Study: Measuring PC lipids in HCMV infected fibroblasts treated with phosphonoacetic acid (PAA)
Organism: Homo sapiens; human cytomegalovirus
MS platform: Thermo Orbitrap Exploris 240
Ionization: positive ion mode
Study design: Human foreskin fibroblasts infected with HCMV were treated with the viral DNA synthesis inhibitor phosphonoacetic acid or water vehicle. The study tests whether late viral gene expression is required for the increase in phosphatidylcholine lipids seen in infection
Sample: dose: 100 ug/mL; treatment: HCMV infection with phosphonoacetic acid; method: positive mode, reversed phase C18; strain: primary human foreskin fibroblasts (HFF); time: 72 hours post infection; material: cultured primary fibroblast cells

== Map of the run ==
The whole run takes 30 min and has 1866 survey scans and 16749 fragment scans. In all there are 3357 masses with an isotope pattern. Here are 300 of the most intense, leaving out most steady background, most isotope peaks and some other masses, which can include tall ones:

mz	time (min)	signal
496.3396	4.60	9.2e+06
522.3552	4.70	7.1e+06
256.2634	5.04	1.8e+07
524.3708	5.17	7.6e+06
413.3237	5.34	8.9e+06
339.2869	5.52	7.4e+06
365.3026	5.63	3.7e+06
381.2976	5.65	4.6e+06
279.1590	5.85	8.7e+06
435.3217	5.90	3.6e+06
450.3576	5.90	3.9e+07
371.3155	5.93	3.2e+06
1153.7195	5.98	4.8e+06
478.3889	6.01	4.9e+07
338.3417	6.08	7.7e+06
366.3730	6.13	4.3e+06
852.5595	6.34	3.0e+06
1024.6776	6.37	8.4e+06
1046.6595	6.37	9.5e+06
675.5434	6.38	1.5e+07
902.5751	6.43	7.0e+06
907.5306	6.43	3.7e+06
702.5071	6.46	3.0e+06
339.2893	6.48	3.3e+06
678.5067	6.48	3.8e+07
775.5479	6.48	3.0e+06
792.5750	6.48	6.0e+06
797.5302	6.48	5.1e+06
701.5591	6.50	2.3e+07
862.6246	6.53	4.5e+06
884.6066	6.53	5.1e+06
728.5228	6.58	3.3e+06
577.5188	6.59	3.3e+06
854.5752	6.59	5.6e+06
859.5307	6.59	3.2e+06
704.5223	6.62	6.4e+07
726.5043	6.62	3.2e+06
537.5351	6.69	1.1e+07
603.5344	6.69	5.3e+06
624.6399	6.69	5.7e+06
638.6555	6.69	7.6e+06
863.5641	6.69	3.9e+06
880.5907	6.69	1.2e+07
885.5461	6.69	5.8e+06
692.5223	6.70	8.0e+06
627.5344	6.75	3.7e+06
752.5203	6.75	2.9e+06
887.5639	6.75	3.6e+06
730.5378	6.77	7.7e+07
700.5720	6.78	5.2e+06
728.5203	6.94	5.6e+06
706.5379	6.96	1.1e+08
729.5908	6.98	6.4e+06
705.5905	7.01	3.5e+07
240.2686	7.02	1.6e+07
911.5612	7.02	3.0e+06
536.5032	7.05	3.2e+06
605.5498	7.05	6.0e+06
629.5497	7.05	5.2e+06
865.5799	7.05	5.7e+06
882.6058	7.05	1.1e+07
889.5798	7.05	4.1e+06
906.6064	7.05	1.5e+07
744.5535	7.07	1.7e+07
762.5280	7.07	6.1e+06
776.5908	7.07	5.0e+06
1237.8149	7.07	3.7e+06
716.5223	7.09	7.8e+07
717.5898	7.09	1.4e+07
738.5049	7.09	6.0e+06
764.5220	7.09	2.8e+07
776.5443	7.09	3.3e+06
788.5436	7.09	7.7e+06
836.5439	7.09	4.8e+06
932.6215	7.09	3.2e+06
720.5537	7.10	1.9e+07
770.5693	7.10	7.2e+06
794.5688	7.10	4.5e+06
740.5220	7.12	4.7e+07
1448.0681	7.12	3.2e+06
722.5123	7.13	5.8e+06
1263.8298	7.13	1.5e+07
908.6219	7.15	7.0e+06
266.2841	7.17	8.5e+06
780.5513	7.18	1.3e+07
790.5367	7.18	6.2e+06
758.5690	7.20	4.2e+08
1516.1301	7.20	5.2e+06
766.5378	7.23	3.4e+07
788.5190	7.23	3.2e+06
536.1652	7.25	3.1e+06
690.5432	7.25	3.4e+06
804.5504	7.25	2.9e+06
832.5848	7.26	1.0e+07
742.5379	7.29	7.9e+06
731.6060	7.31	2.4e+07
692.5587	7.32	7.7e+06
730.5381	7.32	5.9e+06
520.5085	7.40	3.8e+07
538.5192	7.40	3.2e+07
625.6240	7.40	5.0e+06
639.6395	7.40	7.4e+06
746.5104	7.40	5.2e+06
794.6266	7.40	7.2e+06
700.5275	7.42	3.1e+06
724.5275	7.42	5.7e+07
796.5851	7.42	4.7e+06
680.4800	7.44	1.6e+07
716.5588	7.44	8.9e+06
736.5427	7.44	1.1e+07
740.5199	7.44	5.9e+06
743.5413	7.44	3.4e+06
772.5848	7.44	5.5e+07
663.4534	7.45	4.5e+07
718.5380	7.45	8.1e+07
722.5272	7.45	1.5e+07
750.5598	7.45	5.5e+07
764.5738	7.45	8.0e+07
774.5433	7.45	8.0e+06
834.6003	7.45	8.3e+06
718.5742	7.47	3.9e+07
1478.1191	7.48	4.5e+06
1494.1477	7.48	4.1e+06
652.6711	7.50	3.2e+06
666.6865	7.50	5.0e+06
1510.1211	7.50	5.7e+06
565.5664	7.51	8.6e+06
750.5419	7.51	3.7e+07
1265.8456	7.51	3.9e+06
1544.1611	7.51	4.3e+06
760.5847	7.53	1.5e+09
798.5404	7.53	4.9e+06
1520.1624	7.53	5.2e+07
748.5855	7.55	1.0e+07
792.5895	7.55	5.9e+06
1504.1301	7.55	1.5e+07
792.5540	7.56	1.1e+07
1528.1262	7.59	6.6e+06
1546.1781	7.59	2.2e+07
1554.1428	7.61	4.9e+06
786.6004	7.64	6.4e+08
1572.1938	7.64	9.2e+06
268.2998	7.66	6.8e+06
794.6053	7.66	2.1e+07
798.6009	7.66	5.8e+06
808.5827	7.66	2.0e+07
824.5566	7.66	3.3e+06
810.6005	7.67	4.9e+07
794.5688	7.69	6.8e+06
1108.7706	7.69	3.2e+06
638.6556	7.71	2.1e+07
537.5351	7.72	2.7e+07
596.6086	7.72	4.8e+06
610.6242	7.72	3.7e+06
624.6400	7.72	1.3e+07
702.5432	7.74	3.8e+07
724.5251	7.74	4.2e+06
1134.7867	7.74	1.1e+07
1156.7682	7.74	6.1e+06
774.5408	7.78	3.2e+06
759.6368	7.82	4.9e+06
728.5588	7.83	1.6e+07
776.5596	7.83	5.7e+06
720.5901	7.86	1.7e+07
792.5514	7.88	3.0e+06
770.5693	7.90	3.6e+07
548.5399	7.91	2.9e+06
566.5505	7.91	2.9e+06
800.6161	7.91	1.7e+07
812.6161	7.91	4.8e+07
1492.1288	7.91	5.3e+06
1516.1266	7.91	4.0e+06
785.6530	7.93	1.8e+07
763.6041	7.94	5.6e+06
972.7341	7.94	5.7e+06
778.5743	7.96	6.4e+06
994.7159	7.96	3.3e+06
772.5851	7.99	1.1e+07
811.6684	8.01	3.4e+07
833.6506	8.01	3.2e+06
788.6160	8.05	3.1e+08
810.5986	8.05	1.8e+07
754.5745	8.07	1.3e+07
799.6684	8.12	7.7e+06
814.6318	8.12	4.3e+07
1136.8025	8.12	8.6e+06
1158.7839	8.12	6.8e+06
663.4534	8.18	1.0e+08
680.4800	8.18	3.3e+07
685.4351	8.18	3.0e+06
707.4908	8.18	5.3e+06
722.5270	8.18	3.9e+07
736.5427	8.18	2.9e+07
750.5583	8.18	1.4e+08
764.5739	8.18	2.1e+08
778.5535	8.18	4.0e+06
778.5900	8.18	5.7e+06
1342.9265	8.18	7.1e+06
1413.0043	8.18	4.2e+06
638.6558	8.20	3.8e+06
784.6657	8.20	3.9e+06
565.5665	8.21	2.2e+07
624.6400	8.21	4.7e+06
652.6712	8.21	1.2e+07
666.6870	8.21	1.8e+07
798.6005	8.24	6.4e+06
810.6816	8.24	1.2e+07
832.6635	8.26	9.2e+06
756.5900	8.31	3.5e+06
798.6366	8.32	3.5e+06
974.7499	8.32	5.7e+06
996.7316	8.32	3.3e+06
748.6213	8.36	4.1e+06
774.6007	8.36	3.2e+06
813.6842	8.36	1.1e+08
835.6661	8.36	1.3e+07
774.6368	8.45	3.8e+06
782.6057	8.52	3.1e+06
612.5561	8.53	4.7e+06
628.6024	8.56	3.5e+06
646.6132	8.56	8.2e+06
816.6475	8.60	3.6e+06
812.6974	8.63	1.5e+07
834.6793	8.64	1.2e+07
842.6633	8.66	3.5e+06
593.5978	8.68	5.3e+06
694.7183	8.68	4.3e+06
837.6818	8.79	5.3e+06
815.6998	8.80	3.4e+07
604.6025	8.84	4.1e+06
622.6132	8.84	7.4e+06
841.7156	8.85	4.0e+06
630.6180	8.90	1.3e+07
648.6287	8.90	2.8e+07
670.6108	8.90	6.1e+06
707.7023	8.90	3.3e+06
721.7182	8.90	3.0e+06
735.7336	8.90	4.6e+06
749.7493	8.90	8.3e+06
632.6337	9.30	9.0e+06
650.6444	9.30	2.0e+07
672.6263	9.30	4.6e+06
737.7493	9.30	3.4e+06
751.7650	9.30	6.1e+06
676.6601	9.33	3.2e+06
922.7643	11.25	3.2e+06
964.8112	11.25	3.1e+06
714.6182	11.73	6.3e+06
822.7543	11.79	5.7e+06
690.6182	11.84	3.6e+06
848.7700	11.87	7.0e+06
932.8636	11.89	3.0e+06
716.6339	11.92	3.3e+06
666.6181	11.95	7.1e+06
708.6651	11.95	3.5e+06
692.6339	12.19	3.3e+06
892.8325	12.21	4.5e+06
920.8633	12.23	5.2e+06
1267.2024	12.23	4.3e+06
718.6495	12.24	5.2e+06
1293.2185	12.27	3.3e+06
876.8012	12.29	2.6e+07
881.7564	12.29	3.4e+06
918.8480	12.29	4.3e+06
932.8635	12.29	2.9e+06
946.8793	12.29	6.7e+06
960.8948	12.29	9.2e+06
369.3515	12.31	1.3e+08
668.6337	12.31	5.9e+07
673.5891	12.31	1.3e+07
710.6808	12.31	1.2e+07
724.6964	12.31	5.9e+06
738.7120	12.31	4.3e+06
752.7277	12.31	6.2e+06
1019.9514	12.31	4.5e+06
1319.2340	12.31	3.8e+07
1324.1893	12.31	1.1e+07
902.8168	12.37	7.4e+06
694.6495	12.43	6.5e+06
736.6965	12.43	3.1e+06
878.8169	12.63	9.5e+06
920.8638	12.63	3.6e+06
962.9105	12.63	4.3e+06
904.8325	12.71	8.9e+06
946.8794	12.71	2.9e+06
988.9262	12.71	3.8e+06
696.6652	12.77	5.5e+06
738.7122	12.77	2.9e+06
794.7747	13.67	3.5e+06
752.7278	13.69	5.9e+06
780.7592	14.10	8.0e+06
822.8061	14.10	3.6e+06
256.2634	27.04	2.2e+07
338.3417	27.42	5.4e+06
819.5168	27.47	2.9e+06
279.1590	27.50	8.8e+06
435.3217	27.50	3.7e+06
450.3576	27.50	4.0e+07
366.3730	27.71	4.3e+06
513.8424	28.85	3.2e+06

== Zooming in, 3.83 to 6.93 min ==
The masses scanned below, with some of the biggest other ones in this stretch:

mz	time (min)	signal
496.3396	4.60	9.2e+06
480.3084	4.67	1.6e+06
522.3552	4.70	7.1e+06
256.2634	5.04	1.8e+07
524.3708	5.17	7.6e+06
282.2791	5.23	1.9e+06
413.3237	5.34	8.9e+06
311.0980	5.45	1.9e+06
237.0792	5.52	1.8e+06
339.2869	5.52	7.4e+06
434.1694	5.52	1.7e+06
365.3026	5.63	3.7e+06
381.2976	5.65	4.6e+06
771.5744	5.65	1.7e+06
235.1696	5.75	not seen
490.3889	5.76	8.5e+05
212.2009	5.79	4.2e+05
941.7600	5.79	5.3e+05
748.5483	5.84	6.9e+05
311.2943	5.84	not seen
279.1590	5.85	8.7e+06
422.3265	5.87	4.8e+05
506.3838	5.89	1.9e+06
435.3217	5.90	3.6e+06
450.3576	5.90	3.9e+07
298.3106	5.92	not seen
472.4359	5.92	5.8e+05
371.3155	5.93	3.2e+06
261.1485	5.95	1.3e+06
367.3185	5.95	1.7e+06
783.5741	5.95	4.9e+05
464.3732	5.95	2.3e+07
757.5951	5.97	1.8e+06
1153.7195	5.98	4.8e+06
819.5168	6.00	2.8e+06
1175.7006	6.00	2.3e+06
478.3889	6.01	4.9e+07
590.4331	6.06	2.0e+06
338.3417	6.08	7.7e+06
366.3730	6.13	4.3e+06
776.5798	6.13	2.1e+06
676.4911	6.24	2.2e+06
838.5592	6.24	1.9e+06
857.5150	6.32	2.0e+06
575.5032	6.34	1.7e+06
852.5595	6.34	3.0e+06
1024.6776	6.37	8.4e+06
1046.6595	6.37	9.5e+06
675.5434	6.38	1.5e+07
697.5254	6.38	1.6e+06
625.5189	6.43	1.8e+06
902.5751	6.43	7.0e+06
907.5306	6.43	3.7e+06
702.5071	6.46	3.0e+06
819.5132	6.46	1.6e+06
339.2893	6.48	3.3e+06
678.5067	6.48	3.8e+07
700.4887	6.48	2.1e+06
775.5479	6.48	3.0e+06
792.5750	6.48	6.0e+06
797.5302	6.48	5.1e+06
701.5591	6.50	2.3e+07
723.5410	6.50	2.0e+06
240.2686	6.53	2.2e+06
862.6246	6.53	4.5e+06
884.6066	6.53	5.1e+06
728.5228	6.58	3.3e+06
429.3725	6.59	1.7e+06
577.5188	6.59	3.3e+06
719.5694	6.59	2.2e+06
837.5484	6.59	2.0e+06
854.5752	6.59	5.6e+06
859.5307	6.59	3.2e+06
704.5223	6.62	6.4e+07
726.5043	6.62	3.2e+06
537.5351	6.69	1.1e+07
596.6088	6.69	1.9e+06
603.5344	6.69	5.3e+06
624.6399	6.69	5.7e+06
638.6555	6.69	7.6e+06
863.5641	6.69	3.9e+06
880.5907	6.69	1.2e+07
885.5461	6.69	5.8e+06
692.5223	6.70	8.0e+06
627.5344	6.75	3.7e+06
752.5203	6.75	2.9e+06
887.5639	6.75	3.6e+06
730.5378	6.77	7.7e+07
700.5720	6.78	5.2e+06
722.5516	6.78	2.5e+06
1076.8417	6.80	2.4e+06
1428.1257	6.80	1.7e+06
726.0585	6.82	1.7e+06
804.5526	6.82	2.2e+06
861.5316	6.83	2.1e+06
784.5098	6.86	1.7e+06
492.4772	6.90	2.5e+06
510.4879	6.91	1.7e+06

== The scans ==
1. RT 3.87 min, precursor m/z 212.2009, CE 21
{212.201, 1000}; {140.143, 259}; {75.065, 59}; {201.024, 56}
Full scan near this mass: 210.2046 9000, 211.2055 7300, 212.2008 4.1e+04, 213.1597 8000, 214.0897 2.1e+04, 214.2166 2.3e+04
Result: Likely formula C13H25NO ([M+H]+, ion C13H26NO+).
Assigned peaks:
- 212.201 = C13H26NO+ precursor
- 140.143 = C9H18N+ (C4H8O lost)

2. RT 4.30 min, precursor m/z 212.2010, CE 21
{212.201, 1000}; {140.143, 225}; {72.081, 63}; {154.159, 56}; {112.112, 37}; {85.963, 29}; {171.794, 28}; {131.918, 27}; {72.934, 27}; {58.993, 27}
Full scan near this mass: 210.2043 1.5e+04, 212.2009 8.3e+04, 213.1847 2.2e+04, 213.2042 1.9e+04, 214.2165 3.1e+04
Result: Composition C13H26NO+; not identified further.
Assigned peaks:
- 212.201 = C13H26NO+ precursor
- 154.159 = C10H20N+ (C3H6O lost)
- 140.143 = C9H18N+ (C4H8O lost)
- 112.112 = C7H14N+
- 72.081 = C4H10N+

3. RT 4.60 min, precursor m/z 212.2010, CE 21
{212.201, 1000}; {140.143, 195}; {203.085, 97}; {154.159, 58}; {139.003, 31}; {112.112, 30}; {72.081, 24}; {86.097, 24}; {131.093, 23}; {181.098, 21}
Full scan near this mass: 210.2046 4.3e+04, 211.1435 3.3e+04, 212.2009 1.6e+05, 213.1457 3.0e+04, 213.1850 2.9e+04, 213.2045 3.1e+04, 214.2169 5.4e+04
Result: Composition C13H26NO+; not identified further.
Assigned peaks:
- 212.201 = C13H26NO+ precursor
- 154.159 = C10H20N+ (C3H6O lost)
- 140.143 = C9H18N+ (C4H8O lost)
- 112.112 = C7H14N+
- 86.097 = C5H12N+
- 72.081 = C4H10N+

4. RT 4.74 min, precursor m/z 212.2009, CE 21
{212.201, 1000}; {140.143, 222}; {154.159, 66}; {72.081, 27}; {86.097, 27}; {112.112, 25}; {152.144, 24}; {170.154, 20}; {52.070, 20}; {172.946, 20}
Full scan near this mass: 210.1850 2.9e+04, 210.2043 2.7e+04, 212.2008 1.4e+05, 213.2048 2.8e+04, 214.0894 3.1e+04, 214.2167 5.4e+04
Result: Composition C13H26NO+; not identified further.
Assigned peaks:
- 212.201 = C13H26NO+ precursor
- 170.154 = C10H20NO+ (C3H6 lost)
- 154.159 = C10H20N+ (C3H6O lost)
- 152.144 = C10H18N+ (C3H8O lost)
- 140.143 = C9H18N+ (C4H8O lost)
- 112.112 = C7H14N+
- 86.097 = C5H12N+
- 72.081 = C4H10N+

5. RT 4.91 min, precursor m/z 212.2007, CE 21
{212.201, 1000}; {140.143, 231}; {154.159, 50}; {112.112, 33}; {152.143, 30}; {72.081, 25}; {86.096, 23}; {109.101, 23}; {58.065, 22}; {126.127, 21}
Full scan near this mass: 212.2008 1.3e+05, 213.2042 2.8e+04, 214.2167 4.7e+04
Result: Composition C13H26NO+; not identified further.
Assigned peaks:
- 212.201 = C13H26NO+ precursor
- 154.159 = C10H20N+ (C3H6O lost)
- 152.143 = C10H18N+ (C3H8O lost)
- 140.143 = C9H18N+ (C4H8O lost)
- 126.127 = C8H16N+ (C5H10O lost)
- 112.112 = C7H14N+
- 109.101 = C8H13+
- 86.096 = C5H12N+
- 72.081 = C4H10N+
- 58.065 = C3H8N+

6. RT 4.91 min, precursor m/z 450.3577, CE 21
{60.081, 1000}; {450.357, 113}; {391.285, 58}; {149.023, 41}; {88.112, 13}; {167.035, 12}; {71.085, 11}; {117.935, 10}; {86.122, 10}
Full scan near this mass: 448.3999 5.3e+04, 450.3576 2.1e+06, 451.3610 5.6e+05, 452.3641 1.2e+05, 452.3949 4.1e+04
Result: Composition C27H48NO4+; not identified further.
Assigned peaks:
- 450.357 = C27H48NO4+ precursor
- 391.285 = C24H39O4+ (C3H9N lost)
- 149.023 = C8H5O3+
- 60.081 = C3H10N+

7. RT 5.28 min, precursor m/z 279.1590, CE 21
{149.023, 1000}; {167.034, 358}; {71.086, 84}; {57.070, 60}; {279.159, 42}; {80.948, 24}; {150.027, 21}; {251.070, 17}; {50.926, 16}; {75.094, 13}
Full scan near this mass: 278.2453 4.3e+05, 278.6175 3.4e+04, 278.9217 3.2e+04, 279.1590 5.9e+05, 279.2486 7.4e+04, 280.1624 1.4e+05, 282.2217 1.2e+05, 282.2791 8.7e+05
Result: [M+H]+ of C16H22O4; best candidate, uncertain: MEHP, CCCCC(CC)COC(=O)c1ccccc1C(=O)O.
Assigned peaks:
- 279.159 = C16H23O4+ precursor
- 167.034 = C8H7O4+
- 149.023 = C8H5O3+
- 71.086 = C5H11+
- 57.070 = C4H9+
Structure candidates for C16H22O4 [M+H]+, most likely first:
- MEHP, CCCCC(CC)COC(=O)c1ccccc1C(=O)O: 67%
- Octyl hydrogen phthalate, CCCCCCCCOC(=O)c1ccccc1C(=O)O: 4%
- not listed: 29%

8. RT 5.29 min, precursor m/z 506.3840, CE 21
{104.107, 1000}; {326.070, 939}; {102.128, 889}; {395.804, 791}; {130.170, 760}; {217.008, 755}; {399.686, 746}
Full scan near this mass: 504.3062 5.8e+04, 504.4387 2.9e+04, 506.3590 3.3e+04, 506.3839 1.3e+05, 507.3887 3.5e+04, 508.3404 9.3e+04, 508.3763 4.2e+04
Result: Tentative composition C30H52NO5+.

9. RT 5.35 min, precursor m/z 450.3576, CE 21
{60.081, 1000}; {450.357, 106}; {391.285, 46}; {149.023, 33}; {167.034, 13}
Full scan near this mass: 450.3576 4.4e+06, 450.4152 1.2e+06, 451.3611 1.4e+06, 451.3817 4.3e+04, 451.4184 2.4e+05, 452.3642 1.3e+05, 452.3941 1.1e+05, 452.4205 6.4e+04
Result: Composition C27H48NO4+; not identified further.
Assigned peaks:
- 450.357 = C27H48NO4+ precursor
- 391.285 = C24H39O4+ (C3H9N lost)
- 60.081 = C3H10N+

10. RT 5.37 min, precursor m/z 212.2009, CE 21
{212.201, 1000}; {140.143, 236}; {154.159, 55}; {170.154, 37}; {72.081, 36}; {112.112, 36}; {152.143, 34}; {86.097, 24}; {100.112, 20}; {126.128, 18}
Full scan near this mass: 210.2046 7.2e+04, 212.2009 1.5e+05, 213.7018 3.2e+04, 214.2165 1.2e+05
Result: Composition C13H26NO+; not identified further.
Assigned peaks:
- 212.201 = C13H26NO+ precursor
- 170.154 = C10H20NO+ (C3H6 lost)
- 154.159 = C10H20N+ (C3H6O lost)
- 152.143 = C10H18N+ (C3H8O lost)
- 140.143 = C9H18N+ (C4H8O lost)
- 126.128 = C8H16N+ (C5H10O lost)
- 112.112 = C7H14N+
- 100.112 = C6H14N+
- 86.097 = C5H12N+
- 72.081 = C4H10N+

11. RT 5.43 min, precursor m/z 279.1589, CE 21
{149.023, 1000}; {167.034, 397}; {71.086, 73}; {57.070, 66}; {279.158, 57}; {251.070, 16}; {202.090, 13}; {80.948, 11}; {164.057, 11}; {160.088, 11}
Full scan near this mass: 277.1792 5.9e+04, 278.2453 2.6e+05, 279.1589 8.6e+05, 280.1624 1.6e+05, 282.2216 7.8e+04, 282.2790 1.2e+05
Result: Composition C16H23O4+; not identified further. Likely class: Benzene and substituted derivatives.
Assigned peaks:
- 279.158 = C16H23O4+ precursor
- 167.034 = C8H7O4+
- 149.023 = C8H5O3+
- 71.086 = C5H11+
- 57.070 = C4H9+

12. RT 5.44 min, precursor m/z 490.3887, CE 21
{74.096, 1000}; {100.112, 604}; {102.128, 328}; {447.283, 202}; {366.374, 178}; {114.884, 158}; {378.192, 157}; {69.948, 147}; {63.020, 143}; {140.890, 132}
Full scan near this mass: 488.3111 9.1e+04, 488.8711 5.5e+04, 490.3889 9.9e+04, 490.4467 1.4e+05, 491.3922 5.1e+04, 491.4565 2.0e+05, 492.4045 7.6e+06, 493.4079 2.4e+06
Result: Composition C30H52NO4+; not identified further.
Assigned peaks:
- 366.374 = C24H48NO+
- 102.128 = C6H16N+
- 100.112 = C6H14N+
- 74.096 = C4H12N+
Structure candidates for C30H51NO4 [M+H]+, most likely first:
- CCCCCCNC(=O)CCC(C)C1CCC2C3C(O)CC4CC(O)CCC4(C)C3CC(=O)C12C (in silico): 13%
- not listed: 87%

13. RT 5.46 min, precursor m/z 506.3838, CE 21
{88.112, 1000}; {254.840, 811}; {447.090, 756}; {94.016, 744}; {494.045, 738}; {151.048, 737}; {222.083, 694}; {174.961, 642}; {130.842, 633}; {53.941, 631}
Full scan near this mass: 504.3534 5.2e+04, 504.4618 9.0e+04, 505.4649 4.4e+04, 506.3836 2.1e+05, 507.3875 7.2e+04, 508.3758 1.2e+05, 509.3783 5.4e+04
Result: Tentative composition C30H52NO5+. Much of the strong signal is not assigned to this ion.

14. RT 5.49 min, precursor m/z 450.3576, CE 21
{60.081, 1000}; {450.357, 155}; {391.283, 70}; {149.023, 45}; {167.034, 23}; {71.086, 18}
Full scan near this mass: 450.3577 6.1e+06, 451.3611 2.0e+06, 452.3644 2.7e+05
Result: Composition C27H48NO4+; not identified further.
Assigned peaks:
- 450.357 = C27H48NO4+ precursor
- 391.283 = C24H39O4+ (C3H9N lost)
- 149.023 = C8H5O3+
- 60.081 = C3H10N+

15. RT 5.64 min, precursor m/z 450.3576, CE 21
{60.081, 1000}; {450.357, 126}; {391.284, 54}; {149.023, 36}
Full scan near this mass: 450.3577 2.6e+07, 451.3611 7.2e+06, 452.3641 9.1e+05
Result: Composition C27H48NO4+; not identified further.
Assigned peaks:
- 450.357 = C27H48NO4+ precursor
- 391.284 = C24H39O4+ (C3H9N lost)
- 60.081 = C3H10N+

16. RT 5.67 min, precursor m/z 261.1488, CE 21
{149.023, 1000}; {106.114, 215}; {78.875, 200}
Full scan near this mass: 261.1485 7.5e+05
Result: Tentative composition C16H21O3+.
Assigned peaks:
- 149.023 = C8H5O3+

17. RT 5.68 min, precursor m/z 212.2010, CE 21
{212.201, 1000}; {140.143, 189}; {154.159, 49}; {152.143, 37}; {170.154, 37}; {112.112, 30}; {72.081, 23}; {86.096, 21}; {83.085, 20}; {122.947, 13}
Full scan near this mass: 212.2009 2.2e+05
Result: Composition C13H26NO+; not identified further.
Assigned peaks:
- 212.201 = C13H26NO+ precursor
- 170.154 = C10H20NO+ (C3H6 lost)
- 154.159 = C10H20N+ (C3H6O lost)
- 152.143 = C10H18N+ (C3H8O lost)
- 140.143 = C9H18N+ (C4H8O lost)
- 112.112 = C7H14N+
- 86.096 = C5H12N+
- 83.085 = C6H11+
- 72.081 = C4H10N+

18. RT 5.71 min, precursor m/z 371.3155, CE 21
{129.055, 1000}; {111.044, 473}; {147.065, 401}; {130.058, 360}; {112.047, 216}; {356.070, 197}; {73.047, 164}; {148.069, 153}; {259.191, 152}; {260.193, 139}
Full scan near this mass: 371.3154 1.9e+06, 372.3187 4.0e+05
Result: [M+H]+ of C22H42O4; best candidate, uncertain: Di(2-ethylhexyl) adipate, CCCCC(CC)COC(=O)CCCCC(=O)OCC(CC)CCCC. Likely class: Fatty Acyls.
Assigned peaks:
- 259.191 = C14H27O4+
- 147.065 = C6H11O4+
- 129.055 = C6H9O3+
- 111.044 = C6H7O2+
Structure candidates for C22H42O4 [M+H]+, most likely first:
- Di(2-ethylhexyl) adipate, CCCCC(CC)COC(=O)CCCCC(=O)OCC(CC)CCCC: 55%
- not listed: 45%

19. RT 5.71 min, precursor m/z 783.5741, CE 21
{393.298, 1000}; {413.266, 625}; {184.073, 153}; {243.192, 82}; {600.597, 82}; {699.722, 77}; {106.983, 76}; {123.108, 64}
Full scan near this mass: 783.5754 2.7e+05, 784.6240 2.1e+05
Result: Likely formula C46H80O8 ([M+Na]+, ion C46H80NaO8+).
Assigned peaks:
- 413.266 = C24H38NaO4+
- 393.298 = C22H42NaO4+

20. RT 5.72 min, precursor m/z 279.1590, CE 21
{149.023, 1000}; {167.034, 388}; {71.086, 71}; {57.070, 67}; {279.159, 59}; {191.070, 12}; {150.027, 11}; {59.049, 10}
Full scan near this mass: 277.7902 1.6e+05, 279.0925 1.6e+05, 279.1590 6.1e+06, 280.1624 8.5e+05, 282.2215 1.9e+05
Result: [M+H]+ of C16H22O4; best candidate, uncertain: MEHP, CCCCC(CC)COC(=O)c1ccccc1C(=O)O. Likely class: Benzene and substituted derivatives.
Assigned peaks:
- 279.159 = C16H23O4+ precursor
- 167.034 = C8H7O4+
- 149.023 = C8H5O3+
- 71.086 = C5H11+
- 57.070 = C4H9+
Structure candidates for C16H22O4 [M+H]+, most likely first:
- MEHP, CCCCC(CC)COC(=O)c1ccccc1C(=O)O: 67%
- Octyl hydrogen phthalate, CCCCCCCCOC(=O)c1ccccc1C(=O)O: 4%
- not listed: 29%

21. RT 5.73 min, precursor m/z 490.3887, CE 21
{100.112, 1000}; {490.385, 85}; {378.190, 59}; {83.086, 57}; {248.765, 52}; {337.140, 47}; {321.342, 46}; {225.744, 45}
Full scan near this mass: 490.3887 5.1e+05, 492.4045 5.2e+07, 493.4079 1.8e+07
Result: Tentative composition C30H52NO4+. Likely class: Steroids and steroid derivatives.
Assigned peaks:
- 490.385 = C30H52NO4+ precursor
- 100.112 = C6H14N+
- 83.086 = C6H11+
Structure candidates for C30H51NO4 [M+H]+, most likely first:
- CC1CCCN(C(=O)CCC(C)C2CCC3C4C(O)CC5CC(O)CCC5(C)C4CC(O)C23C)C1: 12%
- not listed: 88%

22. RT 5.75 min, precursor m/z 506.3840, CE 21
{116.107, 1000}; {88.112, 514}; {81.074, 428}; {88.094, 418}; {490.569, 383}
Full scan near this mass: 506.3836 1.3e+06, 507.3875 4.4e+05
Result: Tentative composition C30H52NO5+.
Assigned peaks:
- 116.107 = C6H14NO+
- 88.112 = C5H14N+

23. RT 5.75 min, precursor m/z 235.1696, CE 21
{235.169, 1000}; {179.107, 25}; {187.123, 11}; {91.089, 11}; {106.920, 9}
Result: Composition C15H23O2+; not identified further. This scan alone may not settle the call.

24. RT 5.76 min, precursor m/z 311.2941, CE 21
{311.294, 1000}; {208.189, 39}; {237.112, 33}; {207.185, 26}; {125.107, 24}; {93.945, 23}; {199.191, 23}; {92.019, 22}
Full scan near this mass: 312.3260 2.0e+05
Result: Tentative composition C20H39O2+. Possibly formed in the source.

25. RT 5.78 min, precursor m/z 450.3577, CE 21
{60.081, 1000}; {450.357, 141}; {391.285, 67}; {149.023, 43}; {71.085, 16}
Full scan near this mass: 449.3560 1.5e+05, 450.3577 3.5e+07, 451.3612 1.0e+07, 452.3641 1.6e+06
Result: Composition C27H48NO4+; not identified further.
Assigned peaks:
- 450.357 = C27H48NO4+ precursor
- 391.285 = C24H39O4+ (C3H9N lost)
- 149.023 = C8H5O3+
- 60.081 = C3H10N+

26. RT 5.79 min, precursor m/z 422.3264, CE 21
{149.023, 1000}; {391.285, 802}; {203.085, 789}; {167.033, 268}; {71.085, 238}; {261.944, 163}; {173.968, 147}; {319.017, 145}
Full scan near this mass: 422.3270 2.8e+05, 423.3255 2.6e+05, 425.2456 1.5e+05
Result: Likely formula C25H40O4 ([M+NH4]+, ion C25H44NO4+). Likely class: Benzene and substituted derivatives.
Assigned peaks:
- 391.285 = C24H39O4+ (CH5N lost)
- 167.033 = C8H7O4+
- 149.023 = C8H5O3+
- 71.085 = C5H11+

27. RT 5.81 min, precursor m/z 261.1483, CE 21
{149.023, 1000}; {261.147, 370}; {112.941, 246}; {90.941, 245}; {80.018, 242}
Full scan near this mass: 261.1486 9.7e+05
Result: Tentative composition C16H21O3+. Likely class: Benzene and substituted derivatives.
Assigned peaks:
- 261.147 = C16H21O3+ precursor
- 149.023 = C8H5O3+

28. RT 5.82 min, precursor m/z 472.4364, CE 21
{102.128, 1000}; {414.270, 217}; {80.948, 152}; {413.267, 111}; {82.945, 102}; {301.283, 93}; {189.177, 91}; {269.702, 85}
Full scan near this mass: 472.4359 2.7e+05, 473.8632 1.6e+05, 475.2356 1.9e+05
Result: Tentative formulas, best first: C28H58NO4+ 0.11.

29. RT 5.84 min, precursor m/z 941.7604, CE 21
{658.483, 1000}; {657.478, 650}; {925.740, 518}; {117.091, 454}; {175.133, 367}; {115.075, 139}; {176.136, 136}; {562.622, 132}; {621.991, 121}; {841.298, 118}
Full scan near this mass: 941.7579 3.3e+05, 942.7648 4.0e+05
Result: Unassigned.

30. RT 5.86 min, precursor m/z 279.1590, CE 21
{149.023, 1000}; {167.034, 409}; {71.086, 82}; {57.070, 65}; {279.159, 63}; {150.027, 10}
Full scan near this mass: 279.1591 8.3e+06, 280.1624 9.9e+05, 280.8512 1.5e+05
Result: [M+H]+ of C16H22O4; best candidate, uncertain: MEHP, CCCCC(CC)COC(=O)c1ccccc1C(=O)O. Likely class: Benzene and substituted derivatives.
Assigned peaks:
- 279.159 = C16H23O4+ precursor
- 167.034 = C8H7O4+
- 149.023 = C8H5O3+
- 71.086 = C5H11+
- 57.070 = C4H9+
Structure candidates for C16H22O4 [M+H]+, most likely first:
- MEHP, CCCCC(CC)COC(=O)c1ccccc1C(=O)O: 67%
- Octyl hydrogen phthalate, CCCCCCCCOC(=O)c1ccccc1C(=O)O: 4%
- not listed: 29%

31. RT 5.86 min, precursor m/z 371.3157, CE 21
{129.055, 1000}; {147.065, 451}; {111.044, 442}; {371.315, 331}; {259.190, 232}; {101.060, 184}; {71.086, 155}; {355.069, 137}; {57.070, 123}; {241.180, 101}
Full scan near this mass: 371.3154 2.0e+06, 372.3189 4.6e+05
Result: Putatively Di(2-ethylhexyl) adipate (C22H42O4, [M+H]+): CCCCC(CC)COC(=O)CCCCC(=O)OCC(CC)CCCC.
Assigned peaks:
- 371.315 = C22H43O4+ precursor
- 259.190 = C14H27O4+ (piece *OC(=O)CCCCC(=O)OCC(CC)CCCC)
- 241.180 = C14H25O3+ (piece *C(=O)CCCCC(=O)OCC(CC)CCCC)
- 147.065 = C6H11O4+
- 129.055 = C6H9O3+
- 111.044 = C6H7O2+
- 101.060 = C5H9O2+
- 71.086 = C5H11+
- 57.070 = C4H9+ (piece *CCCC)

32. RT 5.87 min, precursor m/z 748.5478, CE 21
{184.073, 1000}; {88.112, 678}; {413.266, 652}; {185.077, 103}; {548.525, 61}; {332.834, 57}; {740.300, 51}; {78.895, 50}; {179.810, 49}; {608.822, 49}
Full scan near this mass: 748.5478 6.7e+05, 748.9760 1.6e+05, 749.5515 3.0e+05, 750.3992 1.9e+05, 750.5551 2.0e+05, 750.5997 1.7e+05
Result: Tentatively the lipid PS O-34:1 (C40H78NO9P, [M+H]+).
Assigned peaks:
- 413.266 = C19H42O7P+
- 184.073 = C5H15NO4P+
- 88.112 = C5H14N+

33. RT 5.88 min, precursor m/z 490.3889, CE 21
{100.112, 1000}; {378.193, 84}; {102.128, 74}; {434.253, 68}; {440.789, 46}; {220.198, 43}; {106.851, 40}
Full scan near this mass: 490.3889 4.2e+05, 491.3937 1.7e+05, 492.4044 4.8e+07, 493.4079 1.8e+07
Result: Tentative composition C30H52NO4+. Likely class: Steroids and steroid derivatives.
Assigned peaks:
- 102.128 = C6H16N+
- 100.112 = C6H14N+
Structure candidates for C30H51NO4 [M+H]+, most likely first:
- CCCCCCNC(=O)CCC(C)C1CCC2C3C(O)CC4CC(O)CCC4(C)C3CC(=O)C12C (in silico): 13%
- CC(CCC(=O)NC1CCCCC1)C1CCC2C3C(O)CC4CC(O)CCC4(C)C3CC(O)C12C: 10%
- not listed: 77%

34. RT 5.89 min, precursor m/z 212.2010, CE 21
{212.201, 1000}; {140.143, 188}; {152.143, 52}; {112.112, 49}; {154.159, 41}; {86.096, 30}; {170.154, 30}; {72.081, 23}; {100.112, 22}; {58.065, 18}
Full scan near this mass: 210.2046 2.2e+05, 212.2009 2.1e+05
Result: Composition C13H26NO+; not identified further.
Assigned peaks:
- 212.201 = C13H26NO+ precursor
- 170.154 = C10H20NO+ (C3H6 lost)
- 154.159 = C10H20N+ (C3H6O lost)
- 152.143 = C10H18N+ (C3H8O lost)
- 140.143 = C9H18N+ (C4H8O lost)
- 112.112 = C7H14N+
- 100.112 = C6H14N+
- 86.096 = C5H12N+
- 72.081 = C4H10N+
- 58.065 = C3H8N+

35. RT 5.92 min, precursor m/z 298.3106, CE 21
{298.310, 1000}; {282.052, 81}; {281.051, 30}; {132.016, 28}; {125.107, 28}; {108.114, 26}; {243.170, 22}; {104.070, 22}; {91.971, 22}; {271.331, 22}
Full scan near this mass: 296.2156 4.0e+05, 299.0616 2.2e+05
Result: Tentative composition C19H40NO+.

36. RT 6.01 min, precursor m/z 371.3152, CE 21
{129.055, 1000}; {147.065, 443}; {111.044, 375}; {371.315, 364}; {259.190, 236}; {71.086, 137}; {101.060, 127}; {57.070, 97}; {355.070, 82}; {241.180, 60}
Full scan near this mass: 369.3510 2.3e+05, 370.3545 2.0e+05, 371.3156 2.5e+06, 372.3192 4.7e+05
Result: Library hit: Di(2-ethylhexyl) adipate; C22H42O4; [M+H]+; C(OC(=O)CCCCC(=O)OCC(CC)CCCC)C(CC)CCCC. Belongs to Lipids and lipid-like molecules > Fatty Acyls.
Assigned peaks:
- 371.315 = C22H43O4+ precursor
- 259.190 = C14H27O4+ (piece *OC(=O)CCCCC(=O)OCC(CC)CCCC)
- 241.180 = C14H25O3+ (piece *C(=O)CCCCC(=O)OCC(CC)CCCC)
- 147.065 = C6H11O4+
- 129.055 = C6H9O3+
- 111.044 = C6H7O2+
- 101.060 = C5H9O2+
- 71.086 = C5H11+
- 57.070 = C4H9+ (piece *CCCC)

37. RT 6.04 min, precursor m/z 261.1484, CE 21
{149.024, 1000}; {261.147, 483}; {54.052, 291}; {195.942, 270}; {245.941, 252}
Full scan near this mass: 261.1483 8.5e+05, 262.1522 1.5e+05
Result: Composition C16H21O3+; not identified further.
Assigned peaks:
- 261.147 = C16H21O3+ precursor
- 149.024 = C8H5O3+

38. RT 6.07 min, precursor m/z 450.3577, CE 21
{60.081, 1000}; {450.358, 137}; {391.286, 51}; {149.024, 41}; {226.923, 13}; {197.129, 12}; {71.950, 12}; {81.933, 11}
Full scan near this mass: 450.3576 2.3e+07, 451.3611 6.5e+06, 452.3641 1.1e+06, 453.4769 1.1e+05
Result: Composition C27H48NO4+; not identified further.
Assigned peaks:
- 450.358 = C27H48NO4+ precursor
- 149.024 = C8H5O3+
- 60.081 = C3H10N+

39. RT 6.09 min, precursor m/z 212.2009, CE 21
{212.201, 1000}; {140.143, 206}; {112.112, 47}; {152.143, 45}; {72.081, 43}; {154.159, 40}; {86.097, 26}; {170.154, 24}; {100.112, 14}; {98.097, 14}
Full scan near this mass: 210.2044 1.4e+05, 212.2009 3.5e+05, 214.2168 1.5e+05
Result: Composition C13H26NO+; not identified further.
Assigned peaks:
- 212.201 = C13H26NO+ precursor
- 170.154 = C10H20NO+ (C3H6 lost)
- 154.159 = C10H20N+ (C3H6O lost)
- 152.143 = C10H18N+ (C3H8O lost)
- 140.143 = C9H18N+ (C4H8O lost)
- 112.112 = C7H14N+
- 100.112 = C6H14N+
- 98.097 = C6H12N+
- 86.097 = C5H12N+
- 72.081 = C4H10N+

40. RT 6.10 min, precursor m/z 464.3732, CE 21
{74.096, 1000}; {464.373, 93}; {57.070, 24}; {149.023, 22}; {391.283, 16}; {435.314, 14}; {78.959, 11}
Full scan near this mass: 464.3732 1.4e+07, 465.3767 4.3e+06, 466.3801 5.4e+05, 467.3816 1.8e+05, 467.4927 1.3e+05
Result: Tentative composition C28H50NO4+.
Assigned peaks:
- 464.373 = C28H50NO4+ precursor
- 74.096 = C4H12N+

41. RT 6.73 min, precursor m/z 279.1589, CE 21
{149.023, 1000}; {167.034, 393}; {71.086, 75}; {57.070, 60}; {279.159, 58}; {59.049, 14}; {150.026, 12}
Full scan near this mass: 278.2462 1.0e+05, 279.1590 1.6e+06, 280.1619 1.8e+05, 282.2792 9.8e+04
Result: [M+H]+ of C16H22O4; best candidate, uncertain: MEHP, CCCCC(CC)COC(=O)c1ccccc1C(=O)O. Likely class: Benzene and substituted derivatives.
Assigned peaks:
- 279.159 = C16H23O4+ precursor
- 167.034 = C8H7O4+
- 149.023 = C8H5O3+
- 71.086 = C5H11+
- 57.070 = C4H9+
Structure candidates for C16H22O4 [M+H]+, most likely first:
- MEHP, CCCCC(CC)COC(=O)c1ccccc1C(=O)O: 67%
- Octyl hydrogen phthalate, CCCCCCCCOC(=O)c1ccccc1C(=O)O: 4%
- not listed: 29%

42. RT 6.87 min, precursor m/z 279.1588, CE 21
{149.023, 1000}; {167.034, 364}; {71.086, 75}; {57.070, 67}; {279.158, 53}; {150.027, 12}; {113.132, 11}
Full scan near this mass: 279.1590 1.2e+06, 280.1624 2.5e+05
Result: [M+H]+ of C16H22O4; best candidate, uncertain: MEHP, CCCCC(CC)COC(=O)c1ccccc1C(=O)O.
Assigned peaks:
- 279.158 = C16H23O4+ precursor
- 167.034 = C8H7O4+
- 149.023 = C8H5O3+
- 71.086 = C5H11+
- 57.070 = C4H9+
Structure candidates for C16H22O4 [M+H]+, most likely first:
- MEHP, CCCCC(CC)COC(=O)c1ccccc1C(=O)O: 67%
- Octyl hydrogen phthalate, CCCCCCCCOC(=O)c1ccccc1C(=O)O: 4%
- not listed: 29%

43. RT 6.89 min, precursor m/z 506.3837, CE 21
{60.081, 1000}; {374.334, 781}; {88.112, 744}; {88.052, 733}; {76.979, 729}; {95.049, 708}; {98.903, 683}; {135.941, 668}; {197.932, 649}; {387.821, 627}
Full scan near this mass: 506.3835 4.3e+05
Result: Composition C30H52NO5+; not identified further. This scan alone may not settle the call. Much of the strong signal is not assigned to this ion.

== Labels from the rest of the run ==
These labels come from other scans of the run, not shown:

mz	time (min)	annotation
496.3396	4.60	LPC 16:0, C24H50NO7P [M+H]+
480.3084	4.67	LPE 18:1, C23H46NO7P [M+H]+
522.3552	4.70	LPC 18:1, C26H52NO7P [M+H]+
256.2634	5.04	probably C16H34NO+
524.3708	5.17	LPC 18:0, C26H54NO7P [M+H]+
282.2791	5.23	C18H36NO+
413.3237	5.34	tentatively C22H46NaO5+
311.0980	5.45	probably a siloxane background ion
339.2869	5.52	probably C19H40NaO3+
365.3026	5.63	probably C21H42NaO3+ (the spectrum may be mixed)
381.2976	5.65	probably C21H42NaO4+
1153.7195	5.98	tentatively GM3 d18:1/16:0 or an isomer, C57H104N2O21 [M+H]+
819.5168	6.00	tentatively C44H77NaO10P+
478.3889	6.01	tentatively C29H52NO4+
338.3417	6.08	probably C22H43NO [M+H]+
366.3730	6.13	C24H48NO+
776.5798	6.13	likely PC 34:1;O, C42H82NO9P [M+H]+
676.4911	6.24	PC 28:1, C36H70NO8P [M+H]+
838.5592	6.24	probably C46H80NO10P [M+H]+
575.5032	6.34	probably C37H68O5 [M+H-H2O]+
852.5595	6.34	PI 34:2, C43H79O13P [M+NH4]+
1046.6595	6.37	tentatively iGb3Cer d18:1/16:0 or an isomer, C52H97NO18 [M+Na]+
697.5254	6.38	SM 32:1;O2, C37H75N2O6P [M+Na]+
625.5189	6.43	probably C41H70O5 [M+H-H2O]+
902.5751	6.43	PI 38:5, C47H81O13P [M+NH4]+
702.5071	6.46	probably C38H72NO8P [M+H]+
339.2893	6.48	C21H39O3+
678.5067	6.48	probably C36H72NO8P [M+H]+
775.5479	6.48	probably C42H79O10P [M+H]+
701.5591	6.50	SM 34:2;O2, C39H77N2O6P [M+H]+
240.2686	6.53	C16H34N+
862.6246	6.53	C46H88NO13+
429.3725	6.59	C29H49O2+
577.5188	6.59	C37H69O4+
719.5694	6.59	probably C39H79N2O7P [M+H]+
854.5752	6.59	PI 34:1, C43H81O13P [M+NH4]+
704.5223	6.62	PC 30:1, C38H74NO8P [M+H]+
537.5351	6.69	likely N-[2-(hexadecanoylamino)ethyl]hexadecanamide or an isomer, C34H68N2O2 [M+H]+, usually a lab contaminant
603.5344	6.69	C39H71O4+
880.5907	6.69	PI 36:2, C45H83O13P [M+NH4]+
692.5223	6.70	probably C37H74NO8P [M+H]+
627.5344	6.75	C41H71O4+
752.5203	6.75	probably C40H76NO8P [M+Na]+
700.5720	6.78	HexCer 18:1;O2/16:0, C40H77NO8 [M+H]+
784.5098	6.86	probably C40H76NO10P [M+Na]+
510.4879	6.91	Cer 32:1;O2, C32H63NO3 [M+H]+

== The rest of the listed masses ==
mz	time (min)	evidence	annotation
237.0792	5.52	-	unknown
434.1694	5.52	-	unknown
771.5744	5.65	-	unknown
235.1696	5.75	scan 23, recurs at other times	probably C15H23O2+ (not in the survey scan, so doubtful) (perhaps background, or a peak's tail)
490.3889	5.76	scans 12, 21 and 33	C30H52NO4+
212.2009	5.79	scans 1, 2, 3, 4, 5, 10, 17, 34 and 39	probably C13H25NO [M+H]+
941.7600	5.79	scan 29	unknown
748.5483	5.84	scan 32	tentatively PS O-34:1, C40H78NO9P [M+H]+
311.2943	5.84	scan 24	tentatively C20H39O2+ (not in the survey scan, so doubtful)
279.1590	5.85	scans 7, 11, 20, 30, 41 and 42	tentatively MEHP, C16H22O4 [M+H]+, usually a lab contaminant
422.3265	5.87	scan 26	probably C25H40O4 [M+NH4]+
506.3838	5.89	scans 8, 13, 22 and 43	tentatively C30H52NO5+
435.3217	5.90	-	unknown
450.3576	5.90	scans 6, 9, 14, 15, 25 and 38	C27H48NO4+
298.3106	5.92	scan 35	tentatively C19H40NO+ (not in the survey scan, so doubtful)
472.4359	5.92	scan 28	unknown
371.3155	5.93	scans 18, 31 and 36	putatively Di(2-ethylhexyl) adipate, C22H42O4 [M+H]+, usually a lab contaminant
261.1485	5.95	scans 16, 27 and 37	tentatively C16H21O3+
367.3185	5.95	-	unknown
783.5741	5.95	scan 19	probably C46H80O8 [M+Na]+
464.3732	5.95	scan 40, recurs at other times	tentatively C28H50NO4+ (perhaps background, or a peak's tail)
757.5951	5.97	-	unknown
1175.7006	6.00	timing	probably [M+Na]+ of the molecule that gives 1153.7195 (tentatively GM3 d18:1/16:0 or an isomer)
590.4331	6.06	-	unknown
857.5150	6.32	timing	probably [M+Na]+ of the molecule that gives 852.5595 (PI 34:2)
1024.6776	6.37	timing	probably [M+H]+ of the molecule that gives 1046.6595 (tentatively iGb3Cer d18:1/16:0 or an isomer)
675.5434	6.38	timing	probably [M+H]+ of the molecule that gives 697.5254 (SM 32:1;O2)
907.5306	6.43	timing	probably [M+Na]+ of the molecule that gives 902.5751 (PI 38:5)
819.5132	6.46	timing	probably [M+2Na-H]+ of the molecule that gives 775.5479 (C42H79O10P)
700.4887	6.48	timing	probably [M+Na]+ of the molecule that gives 678.5067 (C36H72NO8P)
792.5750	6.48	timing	probably [M+NH4]+ of the molecule that gives 775.5479 (C42H79O10P)
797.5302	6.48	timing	probably [M+Na]+ of the molecule that gives 775.5479 (C42H79O10P)
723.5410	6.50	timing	probably [M+Na]+ of the molecule that gives 701.5591 (SM 34:2;O2)
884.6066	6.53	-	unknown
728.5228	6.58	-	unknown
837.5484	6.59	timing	probably [M+H]+ of the molecule that gives 854.5752 (PI 34:1)
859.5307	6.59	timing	probably [M+Na]+ of the molecule that gives 854.5752 (PI 34:1)
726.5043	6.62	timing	probably [M+Na]+ of the molecule that gives 704.5223 (PC 30:1)
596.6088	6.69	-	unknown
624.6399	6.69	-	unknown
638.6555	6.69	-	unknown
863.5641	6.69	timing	probably [M+H]+ of the molecule that gives 880.5907 (PI 36:2)
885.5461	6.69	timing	probably [M+Na]+ of the molecule that gives 880.5907 (PI 36:2)
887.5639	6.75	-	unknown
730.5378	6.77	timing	probably [M+H]+ of the molecule that gives 752.5203 (C40H76NO8P)
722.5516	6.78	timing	probably [M+Na]+ of the molecule that gives 700.5720 (HexCer 18:1;O2/16:0)
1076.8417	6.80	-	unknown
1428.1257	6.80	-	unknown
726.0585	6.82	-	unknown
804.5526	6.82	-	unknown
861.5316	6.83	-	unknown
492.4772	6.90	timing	probably [M+H-H2O]+ of the molecule that gives 510.4879 (Cer 32:1;O2)

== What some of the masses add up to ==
- At 5.98 min, 2 masses probably come from one molecule, tentatively GM3 d18:1/16:0 or an isomer (C57H104N2O21): 1153.7195 [M+H]+ and 1175.7006 [M+Na]+.
- At 6.34 min, 2 masses probably come from one molecule, PI 34:2 (C43H79O13P): 852.5595 [M+NH4]+ and 857.5150 [M+Na]+.
- At 6.37 min, 2 masses probably come from one molecule, tentatively iGb3Cer d18:1/16:0 or an isomer (C52H97NO18): 1046.6595 [M+Na]+ and 1024.6776 [M+H]+.
- At 6.38 min, 2 masses probably come from one molecule, SM 32:1;O2 (C37H75N2O6P): 697.5254 [M+Na]+ and 675.5434 [M+H]+.
- At 6.43 min, 2 masses probably come from one molecule, PI 38:5 (C47H81O13P): 902.5751 [M+NH4]+ and 907.5306 [M+Na]+.
- At 6.48 min, 2 masses probably come from one molecule, C36H72NO8P: 678.5067 [M+H]+ and 700.4887 [M+Na]+.
- At 6.48 min, 4 masses probably come from one molecule, C42H79O10P: 775.5479 [M+H]+, 797.5302 [M+Na]+, 792.5750 [M+NH4]+ and 819.5132 [M+2Na-H]+.
- At 6.50 min, 2 masses probably come from one molecule, SM 34:2;O2 (C39H77N2O6P): 701.5591 [M+H]+ and 723.5410 [M+Na]+.
- At 6.59 min, 3 masses probably come from one molecule, PI 34:1 (C43H81O13P): 854.5752 [M+NH4]+, 837.5484 [M+H]+ and 859.5307 [M+Na]+.
- At 6.62 min, 2 masses probably come from one molecule, PC 30:1 (C38H74NO8P): 704.5223 [M+H]+ and 726.5043 [M+Na]+.
- At 6.69 min, 3 masses probably come from one molecule, PI 36:2 (C45H83O13P): 880.5907 [M+NH4]+, 863.5641 [M+H]+ and 885.5461 [M+Na]+.
- At 6.75 min, 2 masses probably come from one molecule, C40H76NO8P: 752.5203 [M+Na]+ and 730.5378 [M+H]+.
- At 6.78 min, 2 masses probably come from one molecule, HexCer 18:1;O2/16:0 (C40H77NO8): 700.5720 [M+H]+ and 722.5516 [M+Na]+.
- At 6.91 min, 2 masses probably come from one molecule, Cer 32:1;O2 (C32H63NO3): 510.4879 [M+H]+ and 492.4772 [M+H-H2O]+.